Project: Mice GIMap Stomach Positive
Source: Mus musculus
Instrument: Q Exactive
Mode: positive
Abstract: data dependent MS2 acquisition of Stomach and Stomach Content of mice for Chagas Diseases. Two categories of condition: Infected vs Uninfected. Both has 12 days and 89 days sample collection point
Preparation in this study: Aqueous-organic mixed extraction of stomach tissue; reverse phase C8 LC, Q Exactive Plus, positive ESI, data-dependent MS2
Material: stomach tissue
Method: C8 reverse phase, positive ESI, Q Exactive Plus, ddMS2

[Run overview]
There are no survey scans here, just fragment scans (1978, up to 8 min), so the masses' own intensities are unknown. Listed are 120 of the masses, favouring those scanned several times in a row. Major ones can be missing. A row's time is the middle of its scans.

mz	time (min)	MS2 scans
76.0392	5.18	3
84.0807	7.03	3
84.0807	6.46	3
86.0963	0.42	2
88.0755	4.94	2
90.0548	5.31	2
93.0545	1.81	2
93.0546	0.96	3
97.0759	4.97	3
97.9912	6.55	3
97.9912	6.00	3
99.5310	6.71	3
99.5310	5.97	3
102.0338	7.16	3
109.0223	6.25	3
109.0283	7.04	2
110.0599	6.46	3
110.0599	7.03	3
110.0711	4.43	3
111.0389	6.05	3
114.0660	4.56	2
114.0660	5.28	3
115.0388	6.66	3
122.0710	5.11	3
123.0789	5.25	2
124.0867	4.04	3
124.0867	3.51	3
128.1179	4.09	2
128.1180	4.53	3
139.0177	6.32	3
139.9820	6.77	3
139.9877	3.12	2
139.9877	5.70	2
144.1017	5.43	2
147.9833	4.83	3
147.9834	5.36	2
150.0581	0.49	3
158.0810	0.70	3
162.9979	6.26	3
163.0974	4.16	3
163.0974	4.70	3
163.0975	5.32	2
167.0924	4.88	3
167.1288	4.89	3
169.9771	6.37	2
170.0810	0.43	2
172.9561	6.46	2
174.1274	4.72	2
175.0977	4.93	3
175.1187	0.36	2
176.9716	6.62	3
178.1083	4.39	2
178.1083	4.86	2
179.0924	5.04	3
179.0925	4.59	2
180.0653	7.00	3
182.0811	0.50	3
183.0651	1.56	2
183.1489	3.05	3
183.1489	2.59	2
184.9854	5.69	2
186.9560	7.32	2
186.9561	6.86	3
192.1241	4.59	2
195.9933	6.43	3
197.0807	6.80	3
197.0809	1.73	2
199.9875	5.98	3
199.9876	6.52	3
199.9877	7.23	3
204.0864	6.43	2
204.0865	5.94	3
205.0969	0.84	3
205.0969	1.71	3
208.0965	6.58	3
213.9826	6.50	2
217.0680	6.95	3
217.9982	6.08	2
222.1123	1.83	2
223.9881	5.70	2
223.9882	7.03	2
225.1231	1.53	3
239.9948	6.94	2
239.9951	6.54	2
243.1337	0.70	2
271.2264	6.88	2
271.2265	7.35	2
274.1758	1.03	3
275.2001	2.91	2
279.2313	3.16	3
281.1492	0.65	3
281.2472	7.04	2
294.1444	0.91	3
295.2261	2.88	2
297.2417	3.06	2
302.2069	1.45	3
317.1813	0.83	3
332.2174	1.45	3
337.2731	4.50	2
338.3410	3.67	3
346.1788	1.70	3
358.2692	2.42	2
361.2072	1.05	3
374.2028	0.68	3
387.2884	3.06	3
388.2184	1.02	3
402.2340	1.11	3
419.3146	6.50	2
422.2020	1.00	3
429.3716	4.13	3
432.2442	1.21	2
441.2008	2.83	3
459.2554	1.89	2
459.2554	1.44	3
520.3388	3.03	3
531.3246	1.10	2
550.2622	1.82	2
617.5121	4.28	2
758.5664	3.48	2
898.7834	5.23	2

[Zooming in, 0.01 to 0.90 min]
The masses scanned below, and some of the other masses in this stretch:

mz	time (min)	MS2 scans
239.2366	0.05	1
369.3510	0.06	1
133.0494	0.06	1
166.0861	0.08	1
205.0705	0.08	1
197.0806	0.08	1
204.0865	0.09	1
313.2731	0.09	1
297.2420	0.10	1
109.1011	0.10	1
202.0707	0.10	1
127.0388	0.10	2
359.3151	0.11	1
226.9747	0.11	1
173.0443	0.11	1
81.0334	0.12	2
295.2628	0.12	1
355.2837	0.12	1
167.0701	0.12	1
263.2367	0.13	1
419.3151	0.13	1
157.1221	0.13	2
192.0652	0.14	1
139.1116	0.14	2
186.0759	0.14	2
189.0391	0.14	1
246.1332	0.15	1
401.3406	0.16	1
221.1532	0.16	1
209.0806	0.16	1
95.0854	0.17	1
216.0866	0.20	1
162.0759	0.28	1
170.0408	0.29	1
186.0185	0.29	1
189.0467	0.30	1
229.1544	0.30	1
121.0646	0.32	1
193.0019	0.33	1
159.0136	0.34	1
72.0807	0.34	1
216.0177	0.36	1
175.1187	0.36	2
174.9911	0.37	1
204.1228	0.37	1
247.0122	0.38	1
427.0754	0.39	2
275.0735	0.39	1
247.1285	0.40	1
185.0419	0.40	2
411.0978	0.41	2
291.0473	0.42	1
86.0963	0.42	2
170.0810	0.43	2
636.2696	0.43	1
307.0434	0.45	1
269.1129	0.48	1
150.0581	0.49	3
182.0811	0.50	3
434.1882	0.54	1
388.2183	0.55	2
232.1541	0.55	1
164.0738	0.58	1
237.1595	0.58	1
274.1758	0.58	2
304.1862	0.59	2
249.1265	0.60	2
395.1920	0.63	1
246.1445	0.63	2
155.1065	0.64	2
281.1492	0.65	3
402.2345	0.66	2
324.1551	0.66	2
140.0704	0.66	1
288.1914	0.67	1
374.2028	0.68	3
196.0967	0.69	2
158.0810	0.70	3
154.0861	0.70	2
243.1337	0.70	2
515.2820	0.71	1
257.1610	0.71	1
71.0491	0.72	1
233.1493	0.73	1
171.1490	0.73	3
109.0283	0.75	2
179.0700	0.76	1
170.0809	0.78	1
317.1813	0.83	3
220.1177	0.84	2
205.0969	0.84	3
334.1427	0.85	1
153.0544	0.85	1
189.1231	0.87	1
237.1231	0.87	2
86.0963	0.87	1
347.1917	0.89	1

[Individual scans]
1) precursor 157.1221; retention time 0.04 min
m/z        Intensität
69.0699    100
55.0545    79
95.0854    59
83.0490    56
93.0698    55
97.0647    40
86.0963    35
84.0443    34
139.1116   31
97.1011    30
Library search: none. Formula: undetermined. Neutral losses: H2O to 139.1116, C2H4O2 to 97.1011. Fragments with one fitting formula: 139.1116 C9H15O+, 97.1011 C7H13+, 97.0647 C6H9O+, 95.0854 C7H11+, 86.0963 C5H12N+, 84.0443 C4H6NO+, 83.0490 C5H7O+, 69.0699 C5H9+, 55.0545 C4H7+.

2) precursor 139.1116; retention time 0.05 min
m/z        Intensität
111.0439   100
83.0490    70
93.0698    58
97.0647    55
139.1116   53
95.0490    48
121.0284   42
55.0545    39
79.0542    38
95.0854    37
The ion is C9H15O+.
Peak assignments: 55.0545 C4H7+ loss of C5H8O | 79.0542 C6H7+ loss of C3H8O | 83.0490 C5H7O+ loss of C4H8 | 93.0698 C7H9+ loss of C2H6O | 95.0490 C6H7O+ loss of C3H8 | 95.0854 C7H11+ loss of C2H4O | 97.0647 C6H9O+ loss of C3H6 | 139.1116 precursor
Candidates for C9H14O [M+H]+, with the chance of each: 2,4-Nonadienal, CCCCC=CC=CC=O, p=25% | not listed, p=75%

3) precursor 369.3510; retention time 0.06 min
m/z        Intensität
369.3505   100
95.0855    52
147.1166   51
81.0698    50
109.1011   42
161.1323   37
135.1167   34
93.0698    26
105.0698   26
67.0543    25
The ion is C27H45+.
Peak assignments: 67.0543 C5H7+ | 81.0698 C6H9+ | 93.0698 C7H9+ | 95.0855 C7H11+ | 105.0698 C8H9+ | 109.1011 C8H13+ | 135.1167 C10H15+ | 147.1166 C11H15+ | 161.1323 C12H17+ | 369.3505 precursor

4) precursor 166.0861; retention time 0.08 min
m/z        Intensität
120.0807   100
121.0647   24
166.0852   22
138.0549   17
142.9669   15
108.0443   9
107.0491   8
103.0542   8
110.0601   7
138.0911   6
C9H12NO2+; most likely C9H11NO2 as [M+H]+. No structure assigned.
Peak assignments: 103.0542 C8H7+ loss of CH5NO2 | 107.0491 C7H7O+ loss of C2H5NO | 108.0443 C6H6NO+ loss of C3H6O | 110.0601 C6H8NO+ loss of C3H4O | 120.0807 C8H10N+ loss of CH2O2 | 121.0647 C8H9O+ loss of CH3NO | 138.0549 C7H8NO2+ loss of C2H4 | 138.0911 C8H12NO+ loss of CO | 166.0852 precursor
Candidates for C9H11NO2 [M+H]+, with the chance of each: Phenylalanine, NC(Cc1ccccc1)C(=O)O, p=48% | not listed, p=52%

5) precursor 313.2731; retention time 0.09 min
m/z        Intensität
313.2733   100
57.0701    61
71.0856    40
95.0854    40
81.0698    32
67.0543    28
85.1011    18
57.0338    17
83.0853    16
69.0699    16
The ion is C19H37O3+. Likely class: Glycerolipids.
Peak assignments: 57.0338 C3H5O+ | 57.0701 C4H9+ | 67.0543 C5H7+ | 69.0699 C5H9+ | 71.0856 C5H11+ | 81.0698 C6H9+ | 83.0853 C6H11+ | 85.1011 C6H13+ | 95.0854 C7H11+ | 313.2733 precursor

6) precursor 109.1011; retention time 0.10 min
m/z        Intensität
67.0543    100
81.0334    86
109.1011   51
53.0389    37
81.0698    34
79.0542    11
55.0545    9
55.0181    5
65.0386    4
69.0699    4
The ion is C8H13+. May be an in-source fragment.
Peak assignments: 53.0389 C4H5+ loss of C4H8 | 55.0545 C4H7+ loss of C4H6 | 65.0386 C5H5+ loss of C3H8 | 67.0543 C5H7+ loss of C3H6 | 79.0542 C6H7+ loss of C2H6 | 81.0698 C6H9+ loss of C2H4 | 109.1011 precursor

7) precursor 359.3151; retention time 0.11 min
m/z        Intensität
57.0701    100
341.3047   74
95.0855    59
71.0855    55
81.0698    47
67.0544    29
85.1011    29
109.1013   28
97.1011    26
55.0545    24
C21H43O4+; most likely C21H42O4 as [M+H]+. No structure assigned. Likely class: Glycerolipids.
Peak assignments: 55.0545 C4H7+ | 57.0701 C4H9+ | 67.0544 C5H7+ | 71.0855 C5H11+ | 81.0698 C6H9+ | 85.1011 C6H13+ | 95.0855 C7H11+ | 97.1011 C7H13+ | 109.1013 C8H13+ | 341.3047 C21H41O3+ loss of H2O

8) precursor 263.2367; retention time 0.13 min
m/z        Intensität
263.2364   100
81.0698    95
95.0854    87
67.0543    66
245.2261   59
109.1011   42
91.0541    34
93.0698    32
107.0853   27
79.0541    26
The ion is C18H31O+.
Peak assignments: 67.0543 C5H7+ loss of C13H24O | 79.0541 C6H7+ loss of C12H24O | 81.0698 C6H9+ loss of C12H22O | 91.0541 C7H7+ loss of C11H24O | 93.0698 C7H9+ loss of C11H22O | 95.0854 C7H11+ loss of C11H20O | 107.0853 C8H11+ loss of C10H20O | 109.1011 C8H13+ loss of C10H18O | 245.2261 C18H29+ loss of H2O | 263.2364 precursor

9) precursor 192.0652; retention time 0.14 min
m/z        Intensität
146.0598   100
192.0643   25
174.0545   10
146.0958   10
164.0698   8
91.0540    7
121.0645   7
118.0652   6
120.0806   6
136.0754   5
C10H10NO3+; most likely C10H9NO3 as [M+H]+. No structure assigned.
Peak assignments: 91.0540 C7H7+ loss of C3H3NO3 | 118.0652 C8H8N+ loss of C2H2O3 | 120.0806 C8H10N+ loss of C2O3 | 121.0645 C8H9O+ loss of C2HNO2 | 136.0754 C8H10NO+ loss of C2O2 | 146.0598 C9H8NO+ loss of CH2O2 | 164.0698 C9H10NO2+ loss of CO | 174.0545 C10H8NO2+ loss of H2O | 192.0643 precursor
Candidates for C10H9NO3 [M+H]+, with the chance of each: (2-oxo-2,3-dihydro-1H-indol-3-yl)acetic acid, O=C(O)CC1C(O)=Nc2ccccc21, p=47% | 5-hydroxyindole-3-acetic acid, O=C(O)Cc1c[nH]c2ccc(O)cc12, p=10% | not listed, p=43%

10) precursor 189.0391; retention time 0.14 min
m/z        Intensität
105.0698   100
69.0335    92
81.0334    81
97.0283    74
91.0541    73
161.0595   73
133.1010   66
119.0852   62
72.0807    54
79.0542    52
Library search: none. Formula: undetermined. Fragments with one fitting formula: 97.0283 C5H5O2+, 81.0334 C5H5O+, 69.0335 C4H5O+.

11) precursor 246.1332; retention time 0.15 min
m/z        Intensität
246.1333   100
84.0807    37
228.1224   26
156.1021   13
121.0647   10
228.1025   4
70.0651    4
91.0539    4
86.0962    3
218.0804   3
Ion formula probably C11H20NO5+.
Peak assignments: 70.0651 C4H8N+ loss of C7H12O5 | 84.0807 C5H10N+ loss of C6H10O5 | 86.0962 C5H12N+ loss of C6H8O5 | 91.0539 C7H7+ | 121.0647 C8H9O+ | 156.1021 C8H14NO2+ loss of C3H6O3 | 228.1224 C11H18NO4+ loss of H2O | 246.1333 precursor

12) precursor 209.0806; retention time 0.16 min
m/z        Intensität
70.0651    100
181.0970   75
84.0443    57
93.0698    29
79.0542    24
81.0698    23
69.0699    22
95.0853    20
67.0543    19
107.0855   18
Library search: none. Formula: undetermined. Fragments with one fitting formula: 107.0855 C8H11+, 95.0853 C7H11+, 93.0698 C7H9+, 84.0443 C4H6NO+, 81.0698 C6H9+, 79.0542 C6H7+, 70.0651 C4H8N+, 69.0699 C5H9+, 67.0543 C5H7+.

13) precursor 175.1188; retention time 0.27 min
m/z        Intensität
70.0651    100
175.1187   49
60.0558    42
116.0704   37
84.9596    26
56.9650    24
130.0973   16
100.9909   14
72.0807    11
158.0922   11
[M+H]+ of C6H14N4O2, probably Arginine, NC(N)=NCCCC(N)C(=O)O.
Peak assignments: 70.0651 C4H8N+ loss of C2H7N3O2 | 72.0807 C4H10N+ loss of C2H5N3O2 | 116.0704 C5H10NO2+ loss of CH5N3 | 130.0973 C5H12N3O+ loss of CH3NO | 158.0922 C6H12N3O2+ loss of NH3 | 175.1187 precursor
Candidates for C6H14N4O2 [M+H]+, with the chance of each: Arginine, NC(N)=NCCCC(N)C(=O)O, p=72% | not listed, p=28%

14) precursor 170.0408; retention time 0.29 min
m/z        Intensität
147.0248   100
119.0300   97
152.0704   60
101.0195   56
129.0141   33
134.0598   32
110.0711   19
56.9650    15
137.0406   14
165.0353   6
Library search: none. Formula: undetermined.

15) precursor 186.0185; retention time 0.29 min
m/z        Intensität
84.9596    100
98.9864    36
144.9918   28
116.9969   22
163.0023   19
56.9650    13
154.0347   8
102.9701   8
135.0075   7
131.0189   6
Probably not a sample metabolite as such: calcium adduct ion, CaC4H8N3O3+.

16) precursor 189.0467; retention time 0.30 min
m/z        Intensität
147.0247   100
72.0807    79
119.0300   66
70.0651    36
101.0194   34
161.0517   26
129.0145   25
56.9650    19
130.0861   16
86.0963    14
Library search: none. Formula: undetermined. Neutral losses: CO to 161.0517.

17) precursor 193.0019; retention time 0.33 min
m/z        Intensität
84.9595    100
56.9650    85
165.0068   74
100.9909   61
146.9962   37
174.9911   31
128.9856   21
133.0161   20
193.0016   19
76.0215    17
Probably not a sample metabolite as such: calcium adduct ion, CaC4H9O6+.

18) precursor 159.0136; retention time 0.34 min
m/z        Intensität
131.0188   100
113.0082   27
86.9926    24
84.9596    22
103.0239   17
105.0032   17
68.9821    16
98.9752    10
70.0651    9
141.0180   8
Probably not a sample metabolite as such: magnesium adduct ion, MgC4H7O5+.

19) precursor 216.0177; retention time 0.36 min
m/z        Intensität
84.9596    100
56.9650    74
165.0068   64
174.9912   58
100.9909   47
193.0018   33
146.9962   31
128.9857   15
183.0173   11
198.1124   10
Probably not a sample metabolite as such: calcium adduct ion, CaC6H10NO5+.

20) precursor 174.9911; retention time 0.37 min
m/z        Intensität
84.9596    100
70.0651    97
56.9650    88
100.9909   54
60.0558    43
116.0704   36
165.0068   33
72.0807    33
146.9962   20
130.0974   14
Probably not a sample metabolite as such: calcium adduct ion, CaC4H7O5+.

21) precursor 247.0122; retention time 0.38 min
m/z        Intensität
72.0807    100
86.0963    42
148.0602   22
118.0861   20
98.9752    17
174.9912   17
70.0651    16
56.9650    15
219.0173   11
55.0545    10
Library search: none. Formula: undetermined. Neutral losses: CO to 219.0173. Fragments with one fitting formula: 55.0545 C4H7+.

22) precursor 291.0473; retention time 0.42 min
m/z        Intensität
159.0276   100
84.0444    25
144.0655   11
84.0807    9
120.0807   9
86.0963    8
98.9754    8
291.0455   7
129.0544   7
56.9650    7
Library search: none. Formula: undetermined. Fragments with one fitting formula: 144.0655 C6H10NO3+, 129.0544 C6H9O3+, 86.0963 C5H12N+, 84.0807 C5H10N+, 84.0444 C4H6NO+.

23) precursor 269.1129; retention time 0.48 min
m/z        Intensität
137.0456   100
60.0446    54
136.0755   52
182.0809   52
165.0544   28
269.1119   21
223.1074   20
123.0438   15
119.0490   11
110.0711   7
[M+H]+ of C12H16N2O5; a weak lead is Ser-Tyr, NC(CO)C(=O)NC(Cc1ccc(O)cc1)C(=O)O or something close to it.
Peak assignments: 60.0446 C2H6NO+ | 119.0490 C8H7O+ loss of C4H10N2O4 | 123.0438 C7H7O2+ loss of C5H10N2O3 | 136.0755 C8H10NO+ loss of C4H7NO4 | 165.0544 C9H9O3+ loss of C3H8N2O2 | 182.0809 C9H12NO3+ loss of C3H5NO2 | 223.1074 C11H15N2O3+ loss of CH2O2 | 269.1119 precursor

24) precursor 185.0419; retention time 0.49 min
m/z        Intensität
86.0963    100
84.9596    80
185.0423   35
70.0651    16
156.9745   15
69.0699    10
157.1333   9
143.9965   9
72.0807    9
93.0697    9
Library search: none. Formula: undetermined.

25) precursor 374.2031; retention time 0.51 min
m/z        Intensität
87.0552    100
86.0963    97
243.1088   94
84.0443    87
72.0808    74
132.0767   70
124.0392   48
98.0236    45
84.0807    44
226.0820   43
[M+H]+ of C15H27N5O6; a weak lead is Asn-Gln-Ile, CCC(C)C(NC(=O)C(CCC(N)=O)NC(=O)C(N)CC(N)=O)C(=O)O or something close to it.
Peak assignments: 72.0808 C4H10N+ | 84.0443 C4H6NO+ | 84.0807 C5H10N+ | 86.0963 C5H12N+ | 87.0552 C3H7N2O+ | 98.0236 C4H4NO2+ | 124.0392 C6H6NO2+ | 132.0767 C4H10N3O2+ | 226.0820 C9H12N3O4+ loss of C6H16N2O2 | 243.1088 C9H15N4O4+ loss of C6H13NO2
Candidates for C15H27N5O6 [M+H]+, with the chance of each: Asn-Gln-Ile, CCC(C)C(NC(=O)C(CCC(N)=O)NC(=O)C(N)CC(N)=O)C(=O)O, p=20% | Asn-Gln-Leu, CC(C)CC(NC(=O)C(CCC(N)=O)NC(=O)C(N)CC(N)=O)C(=O)O, p=11% | not listed, p=69%

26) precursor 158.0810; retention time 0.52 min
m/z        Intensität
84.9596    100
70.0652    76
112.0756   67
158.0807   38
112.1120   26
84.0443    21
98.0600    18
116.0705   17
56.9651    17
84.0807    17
Ion formula probably C7H12NO3+.
Peak assignments: 70.0652 C4H8N+ loss of C3H4O3 | 84.0443 C4H6NO+ loss of C3H6O2 | 84.0807 C5H10N+ loss of C2H2O3 | 98.0600 C5H8NO+ loss of C2H4O2 | 112.0756 C6H10NO+ loss of CH2O2 | 116.0705 C5H10NO2+ loss of C2H2O | 158.0807 precursor

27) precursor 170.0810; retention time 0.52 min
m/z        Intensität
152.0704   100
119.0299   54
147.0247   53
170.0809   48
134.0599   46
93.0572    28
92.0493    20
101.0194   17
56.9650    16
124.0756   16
The ion is C8H12NO3+. A better scan would help confirm this.
Peak assignments: 92.0493 C6H6N+ loss of C2H6O3 | 93.0572 C6H7N+• | 124.0756 C7H10NO+ loss of CH2O2 | 134.0599 C8H8NO+ loss of 2 H2O | 152.0704 C8H10NO2+ loss of H2O | 170.0809 precursor
Candidates for C8H11NO3 [M+H]+, with the chance of each: pyridoxine, Cc1ncc(CO)c(CO)c1O, p=11% | 4-hydroxy-1-prop-2-ynylpyrrolidine-2-carboxylic acid, C#CCN1CC(O)CC1C(=O)O, p=3% | not listed, p=86%

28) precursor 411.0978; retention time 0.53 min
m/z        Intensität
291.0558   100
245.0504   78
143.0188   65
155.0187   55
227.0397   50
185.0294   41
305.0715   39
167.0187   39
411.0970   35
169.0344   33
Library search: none. Ranked ion formulas (unconfirmed): C19H20N2NaO5S+, score 0.14.

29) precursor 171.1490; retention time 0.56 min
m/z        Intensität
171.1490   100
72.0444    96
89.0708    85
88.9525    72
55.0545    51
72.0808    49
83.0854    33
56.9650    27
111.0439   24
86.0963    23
C9H19N2O+; most likely C9H18N2O as [M+H]+. No structure assigned.
Peak assignments: 55.0545 C4H7+ loss of C5H12N2O | 72.0444 C3H6NO+ loss of C6H13N | 72.0808 C4H10N+ loss of C5H9NO | 83.0854 C6H11+ loss of C3H8N2O | 86.0963 C5H12N+ loss of C4H7NO | 89.0708 C3H9N2O+ loss of C6H10 | 171.1490 precursor
Candidates for C9H18N2O [M+H]+, with the chance of each: 3-Cyclohexyl-1,1-dimethylurea, CN(C)C(=O)NC1CCCCC1, p=16% | not listed, p=84%

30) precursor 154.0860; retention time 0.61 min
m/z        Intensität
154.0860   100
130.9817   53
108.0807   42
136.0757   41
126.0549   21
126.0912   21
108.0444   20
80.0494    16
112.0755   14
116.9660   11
The ion is C8H12NO2+.
Peak assignments: 80.0494 C5H6N+ loss of C3H6O2 | 108.0444 C6H6NO+ loss of C2H6O | 108.0807 C7H10N+ loss of CH2O2 | 112.0755 C6H10NO+ loss of C2H2O | 126.0549 C6H8NO2+ loss of C2H4 | 126.0912 C7H12NO+ loss of CO | 136.0757 C8H10NO+ loss of H2O | 154.0860 precursor
Candidates for C8H13NO3 [M+H-H2O]+, with the chance of each: 4-oxo-4-pyrrolidin-2-ylbutanoic acid, O=C(O)CCC(=O)C1CCCN1, p=10% | not listed, p=90%

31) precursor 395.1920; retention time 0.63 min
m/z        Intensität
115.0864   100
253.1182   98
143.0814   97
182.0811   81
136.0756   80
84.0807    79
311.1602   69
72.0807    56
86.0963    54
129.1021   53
[M+H]+ of C18H26N4O6; a weak lead is CC(N)C(=O)NC(C)C(=O)NC(C)C(=O)NC(Cc1ccc(O)cc1)C(=O)O or something close to it.
Peak assignments: 72.0807 C4H10N+ | 84.0807 C5H10N+ | 86.0963 C5H12N+ | 115.0864 C5H11N2O+ | 129.1021 C6H13N2O+ | 136.0756 C8H10NO+ | 143.0814 C6H11N2O2+ | 182.0811 C9H12NO3+ | 253.1182 C12H17N2O4+ loss of C6H10N2O2 | 311.1602 C15H23N2O5+ loss of C3H4N2O

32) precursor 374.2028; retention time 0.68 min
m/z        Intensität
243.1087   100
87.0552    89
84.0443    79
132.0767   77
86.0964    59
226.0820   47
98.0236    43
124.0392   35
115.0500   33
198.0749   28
[M+H]+ of C15H27N5O6; a weak lead is Asn-Gln-Ile, CCC(C)C(NC(=O)C(CCC(N)=O)NC(=O)C(N)CC(N)=O)C(=O)O or something close to it.
Peak assignments: 84.0443 C4H6NO+ | 86.0964 C5H12N+ | 87.0552 C3H7N2O+ | 98.0236 C4H4NO2+ | 115.0500 C4H7N2O2+ | 124.0392 C6H6NO2+ | 132.0767 C4H10N3O2+ | 226.0820 C9H12N3O4+ loss of C6H16N2O2 | 243.1087 C9H15N4O4+ loss of C6H13NO2
Candidates for C15H27N5O6 [M+H]+, with the chance of each: Asn-Gln-Ile, CCC(C)C(NC(=O)C(CCC(N)=O)NC(=O)C(N)CC(N)=O)C(=O)O, p=20% | Asn-Gln-Leu, CC(C)CC(NC(=O)C(CCC(N)=O)NC(=O)C(N)CC(N)=O)C(=O)O, p=11% | not listed, p=69%

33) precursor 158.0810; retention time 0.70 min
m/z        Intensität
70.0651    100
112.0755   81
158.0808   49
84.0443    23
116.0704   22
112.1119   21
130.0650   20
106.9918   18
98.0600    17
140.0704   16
[M+H]+ of C7H11NO3, probably N-acetylproline, CC(=O)N1CCCC1C(=O)O. Likely class: Carboxylic acids and derivatives.
Peak assignments: 70.0651 C4H8N+ pyrrolinium (proline/pyrrolidine immonium) | 84.0443 C4H6NO+ loss of C3H6O2 | 98.0600 C5H8NO+ loss of C2H4O2 | 112.0755 C6H10NO+ loss of CH2O2 | 116.0704 C5H10NO2+ loss of C2H2O | 140.0704 C7H10NO2+ loss of H2O | 158.0808 precursor
Candidates for C7H11NO3 [M+H]+, with the chance of each: N-acetylproline, CC(=O)N1CCCC1C(=O)O, p=78% | not listed, p=22%

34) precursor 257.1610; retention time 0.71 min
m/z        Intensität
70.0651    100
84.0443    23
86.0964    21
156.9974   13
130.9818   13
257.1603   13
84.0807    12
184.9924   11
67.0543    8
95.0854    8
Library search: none. Formula: undetermined. Fragments with one fitting formula: 95.0854 C7H11+, 86.0964 C5H12N+, 84.0807 C5H10N+, 84.0443 C4H6NO+, 70.0651 C4H8N+, 67.0543 C5H7+.

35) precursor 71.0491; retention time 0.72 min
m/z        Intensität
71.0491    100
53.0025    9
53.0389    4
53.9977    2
C4H7O+; most likely C4H6O as [M+H]+. No structure assigned.

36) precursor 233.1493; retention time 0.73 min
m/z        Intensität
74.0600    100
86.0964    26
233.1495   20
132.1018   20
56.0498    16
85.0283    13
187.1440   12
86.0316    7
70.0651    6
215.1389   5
C10H21N2O4+; most likely C10H20N2O4 as [M+H]+. No structure assigned.
Peak assignments: 56.0498 C3H6N+ loss of C7H15NO4 | 70.0651 C4H8N+ loss of C6H13NO4 | 74.0600 C3H8NO+ loss of C7H13NO3 | 85.0283 C4H5O2+ loss of C6H16N2O2 | 86.0964 C5H12N+ loss of C5H9NO4 | 132.1018 C6H14NO2+ loss of C4H7NO2 | 187.1440 C9H19N2O2+ loss of CH2O2 | 215.1389 C10H19N2O3+ loss of H2O | 233.1495 precursor

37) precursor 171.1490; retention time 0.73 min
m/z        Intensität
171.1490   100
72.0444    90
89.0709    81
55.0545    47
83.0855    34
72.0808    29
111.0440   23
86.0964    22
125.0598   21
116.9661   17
C9H19N2O+; most likely C9H18N2O as [M+H]+. No structure assigned.
Peak assignments: 55.0545 C4H7+ loss of C5H12N2O | 72.0444 C3H6NO+ loss of C6H13N | 72.0808 C4H10N+ loss of C5H9NO | 83.0855 C6H11+ loss of C3H8N2O | 86.0964 C5H12N+ loss of C4H7NO | 89.0709 C3H9N2O+ loss of C6H10 | 171.1490 precursor
Candidates for C9H18N2O [M+H]+, with the chance of each: 3-Cyclohexyl-1,1-dimethylurea, CN(C)C(=O)NC1CCCCC1, p=39% | not listed, p=61%

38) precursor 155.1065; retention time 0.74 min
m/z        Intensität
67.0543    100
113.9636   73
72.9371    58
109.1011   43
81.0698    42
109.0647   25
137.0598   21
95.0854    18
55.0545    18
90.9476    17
C9H15O2+; most likely C9H14O2 as [M+H]+. No structure assigned.
Peak assignments: 55.0545 C4H7+ loss of C5H8O2 | 67.0543 C5H7+ loss of C4H8O2 | 81.0698 C6H9+ loss of C3H6O2 | 95.0854 C7H11+ loss of C2H4O2 | 109.0647 C7H9O+ loss of C2H6O | 109.1011 C8H13+ loss of CH2O2
Candidates for C9H14O2 [M+H]+, with the chance of each: 2-nonen-4-olide, CCCCCC1C=CC(=O)O1, p=12% | not listed, p=88%

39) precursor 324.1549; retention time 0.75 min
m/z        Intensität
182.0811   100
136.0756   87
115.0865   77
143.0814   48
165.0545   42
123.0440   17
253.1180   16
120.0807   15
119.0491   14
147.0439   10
[M+H]+ of C15H21N3O5; a weak lead is Ala-Ala-Tyr, CC(N)C(=O)NC(C)C(=O)NC(Cc1ccc(O)cc1)C(=O)O or something close to it.
Peak assignments: 115.0865 C5H11N2O+ | 119.0491 C8H7O+ | 120.0807 C8H10N+ | 123.0440 C7H7O2+ | 136.0756 C8H10NO+ loss of C7H12N2O4 | 143.0814 C6H11N2O2+ loss of C9H11NO3 | 147.0439 C9H7O2+ loss of C6H15N3O3 | 165.0545 C9H9O3+ loss of C6H13N3O2 | 182.0811 C9H12NO3+ loss of C6H10N2O2 | 253.1180 C12H17N2O4+ loss of C3H5NO

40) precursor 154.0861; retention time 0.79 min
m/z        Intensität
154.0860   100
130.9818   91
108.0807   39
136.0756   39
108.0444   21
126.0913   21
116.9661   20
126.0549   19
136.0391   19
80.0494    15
The ion is C8H12NO2+.
Peak assignments: 80.0494 C5H6N+ loss of C3H6O2 | 108.0444 C6H6NO+ loss of C2H6O | 108.0807 C7H10N+ loss of CH2O2 | 126.0549 C6H8NO2+ loss of C2H4 | 126.0913 C7H12NO+ loss of CO | 136.0756 C8H10NO+ loss of H2O | 154.0860 precursor
Candidates for C8H13NO3 [M+H-H2O]+, with the chance of each: 4-oxo-4-pyrrolidin-2-ylbutanoic acid, O=C(O)CCC(=O)C1CCCN1, p=10% | not listed, p=90%

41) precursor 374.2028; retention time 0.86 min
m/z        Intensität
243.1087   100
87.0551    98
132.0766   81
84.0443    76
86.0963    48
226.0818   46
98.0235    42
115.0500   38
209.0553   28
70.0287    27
[M+H]+ of C15H27N5O6; a weak lead is Asn-Gln-Ile, CCC(C)C(NC(=O)C(CCC(N)=O)NC(=O)C(N)CC(N)=O)C(=O)O or something close to it.
Peak assignments: 70.0287 C3H4NO+ | 84.0443 C4H6NO+ | 86.0963 C5H12N+ | 87.0551 C3H7N2O+ | 98.0235 C4H4NO2+ | 115.0500 C4H7N2O2+ | 132.0766 C4H10N3O2+ | 226.0818 C9H12N3O4+ loss of C6H16N2O2 | 243.1087 C9H15N4O4+ loss of C6H13NO2
Candidates for C15H27N5O6 [M+H]+, with the chance of each: Asn-Gln-Ile, CCC(C)C(NC(=O)C(CCC(N)=O)NC(=O)C(N)CC(N)=O)C(=O)O, p=20% | Asn-Gln-Leu, CC(C)CC(NC(=O)C(CCC(N)=O)NC(=O)C(N)CC(N)=O)C(=O)O, p=11% | not listed, p=69%

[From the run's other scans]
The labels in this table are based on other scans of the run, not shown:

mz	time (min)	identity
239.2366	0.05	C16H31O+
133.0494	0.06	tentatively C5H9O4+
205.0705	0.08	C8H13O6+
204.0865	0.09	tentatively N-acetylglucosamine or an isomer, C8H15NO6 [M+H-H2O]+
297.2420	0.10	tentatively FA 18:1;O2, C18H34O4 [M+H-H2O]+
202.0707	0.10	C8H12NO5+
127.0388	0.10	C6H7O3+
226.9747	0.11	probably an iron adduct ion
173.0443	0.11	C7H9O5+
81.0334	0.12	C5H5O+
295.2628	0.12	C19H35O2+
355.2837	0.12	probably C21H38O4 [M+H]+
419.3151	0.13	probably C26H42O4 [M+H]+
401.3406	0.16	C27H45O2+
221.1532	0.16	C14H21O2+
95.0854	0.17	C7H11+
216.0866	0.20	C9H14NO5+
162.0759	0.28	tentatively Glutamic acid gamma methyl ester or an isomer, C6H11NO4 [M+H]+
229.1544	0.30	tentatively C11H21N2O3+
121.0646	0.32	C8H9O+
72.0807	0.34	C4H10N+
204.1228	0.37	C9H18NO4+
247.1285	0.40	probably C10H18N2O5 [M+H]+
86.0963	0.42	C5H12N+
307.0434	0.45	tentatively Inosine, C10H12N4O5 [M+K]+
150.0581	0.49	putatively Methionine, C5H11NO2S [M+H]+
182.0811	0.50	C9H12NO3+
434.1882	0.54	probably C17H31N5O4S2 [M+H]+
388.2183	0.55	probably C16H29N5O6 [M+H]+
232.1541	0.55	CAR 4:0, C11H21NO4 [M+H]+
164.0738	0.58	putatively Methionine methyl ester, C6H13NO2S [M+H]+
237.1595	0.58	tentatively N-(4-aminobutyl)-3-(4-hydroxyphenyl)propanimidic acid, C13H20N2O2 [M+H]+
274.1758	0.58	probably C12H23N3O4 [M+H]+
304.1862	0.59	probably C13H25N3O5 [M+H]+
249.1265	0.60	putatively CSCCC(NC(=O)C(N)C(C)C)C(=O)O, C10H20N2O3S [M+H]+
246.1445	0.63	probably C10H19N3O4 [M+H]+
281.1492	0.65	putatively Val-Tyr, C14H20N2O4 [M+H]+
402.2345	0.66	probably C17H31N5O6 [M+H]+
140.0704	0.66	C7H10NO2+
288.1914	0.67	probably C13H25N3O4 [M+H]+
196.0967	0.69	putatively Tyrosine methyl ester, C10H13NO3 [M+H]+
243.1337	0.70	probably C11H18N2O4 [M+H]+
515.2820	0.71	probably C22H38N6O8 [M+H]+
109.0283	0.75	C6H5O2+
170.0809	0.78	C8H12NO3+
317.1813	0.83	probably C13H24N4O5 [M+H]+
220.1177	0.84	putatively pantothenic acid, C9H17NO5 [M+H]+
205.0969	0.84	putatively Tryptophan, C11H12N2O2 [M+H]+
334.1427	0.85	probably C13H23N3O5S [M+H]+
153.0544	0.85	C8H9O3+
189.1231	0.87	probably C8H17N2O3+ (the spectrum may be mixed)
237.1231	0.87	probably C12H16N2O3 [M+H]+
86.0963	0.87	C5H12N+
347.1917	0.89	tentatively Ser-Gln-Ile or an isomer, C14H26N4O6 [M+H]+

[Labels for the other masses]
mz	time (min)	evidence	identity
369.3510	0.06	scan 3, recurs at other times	C27H45+ (perhaps background, or a peak's tail)
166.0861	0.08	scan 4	probably C9H11NO2 [M+H]+
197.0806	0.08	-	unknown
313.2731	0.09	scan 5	C19H37O3+
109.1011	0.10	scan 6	C8H13+
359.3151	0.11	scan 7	probably C21H42O4 [M+H]+
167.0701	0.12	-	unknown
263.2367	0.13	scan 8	C18H31O+
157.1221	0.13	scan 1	unknown
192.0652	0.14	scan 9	probably C10H9NO3 [M+H]+
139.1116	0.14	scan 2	C9H15O+
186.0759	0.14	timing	probably [M+H-2H2O]+ of the molecule that gives 204.0865 (tentatively N-acetylglucosamine or an isomer)
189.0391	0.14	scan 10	unknown
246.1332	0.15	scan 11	tentatively C11H20NO5+
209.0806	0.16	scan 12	unknown
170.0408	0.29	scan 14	unknown
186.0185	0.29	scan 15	probably a calcium adduct ion
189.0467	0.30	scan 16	unknown
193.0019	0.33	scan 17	probably a calcium adduct ion
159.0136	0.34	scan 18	probably a magnesium adduct ion
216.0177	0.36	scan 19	probably a calcium adduct ion
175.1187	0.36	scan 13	likely Arginine, C6H14N4O2 [M+H]+
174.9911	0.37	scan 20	probably a calcium adduct ion
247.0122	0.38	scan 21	unknown
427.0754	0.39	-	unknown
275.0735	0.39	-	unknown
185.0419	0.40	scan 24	unknown
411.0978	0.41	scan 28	unknown
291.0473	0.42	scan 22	unknown
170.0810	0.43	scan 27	probably C8H12NO3+
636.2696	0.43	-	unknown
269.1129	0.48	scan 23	tentatively Ser-Tyr or an isomer, C12H16N2O5 [M+H]+
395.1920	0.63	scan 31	tentatively CC(N)C(=O)NC(C)C(=O)NC(C)C(=O)NC(Cc1ccc(O)cc1)C(=O)O or an isomer, C18H26N4O6 [M+H]+
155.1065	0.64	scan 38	probably C9H14O2 [M+H]+
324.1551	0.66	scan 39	tentatively Ala-Ala-Tyr or an isomer, C15H21N3O5 [M+H]+
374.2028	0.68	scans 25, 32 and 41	tentatively Asn-Gln-Ile or an isomer, C15H27N5O6 [M+H]+
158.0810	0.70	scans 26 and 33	likely N-acetylproline, C7H11NO3 [M+H]+
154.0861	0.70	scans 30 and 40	C8H12NO2+
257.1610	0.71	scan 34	unknown
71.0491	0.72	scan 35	probably C4H6O [M+H]+
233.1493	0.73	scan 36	probably C10H20N2O4 [M+H]+
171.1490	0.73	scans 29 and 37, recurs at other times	probably C9H18N2O [M+H]+ (perhaps background, or a peak's tail)
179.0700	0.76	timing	probably [M+H-NH3]+ of the molecule that gives 196.0967 (putatively Tyrosine methyl ester)

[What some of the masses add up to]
- At 0.09 min, 2 masses probably come from one molecule, tentatively N-acetylglucosamine or an isomer (C8H15NO6): 204.0865 [M+H-H2O]+ and 186.0759 [M+H-2H2O]+.
- At 0.69 min, 2 masses probably come from one molecule, putatively Tyrosine methyl ester (C10H13NO3): 196.0967 [M+H]+ and 179.0700 [M+H-NH3]+.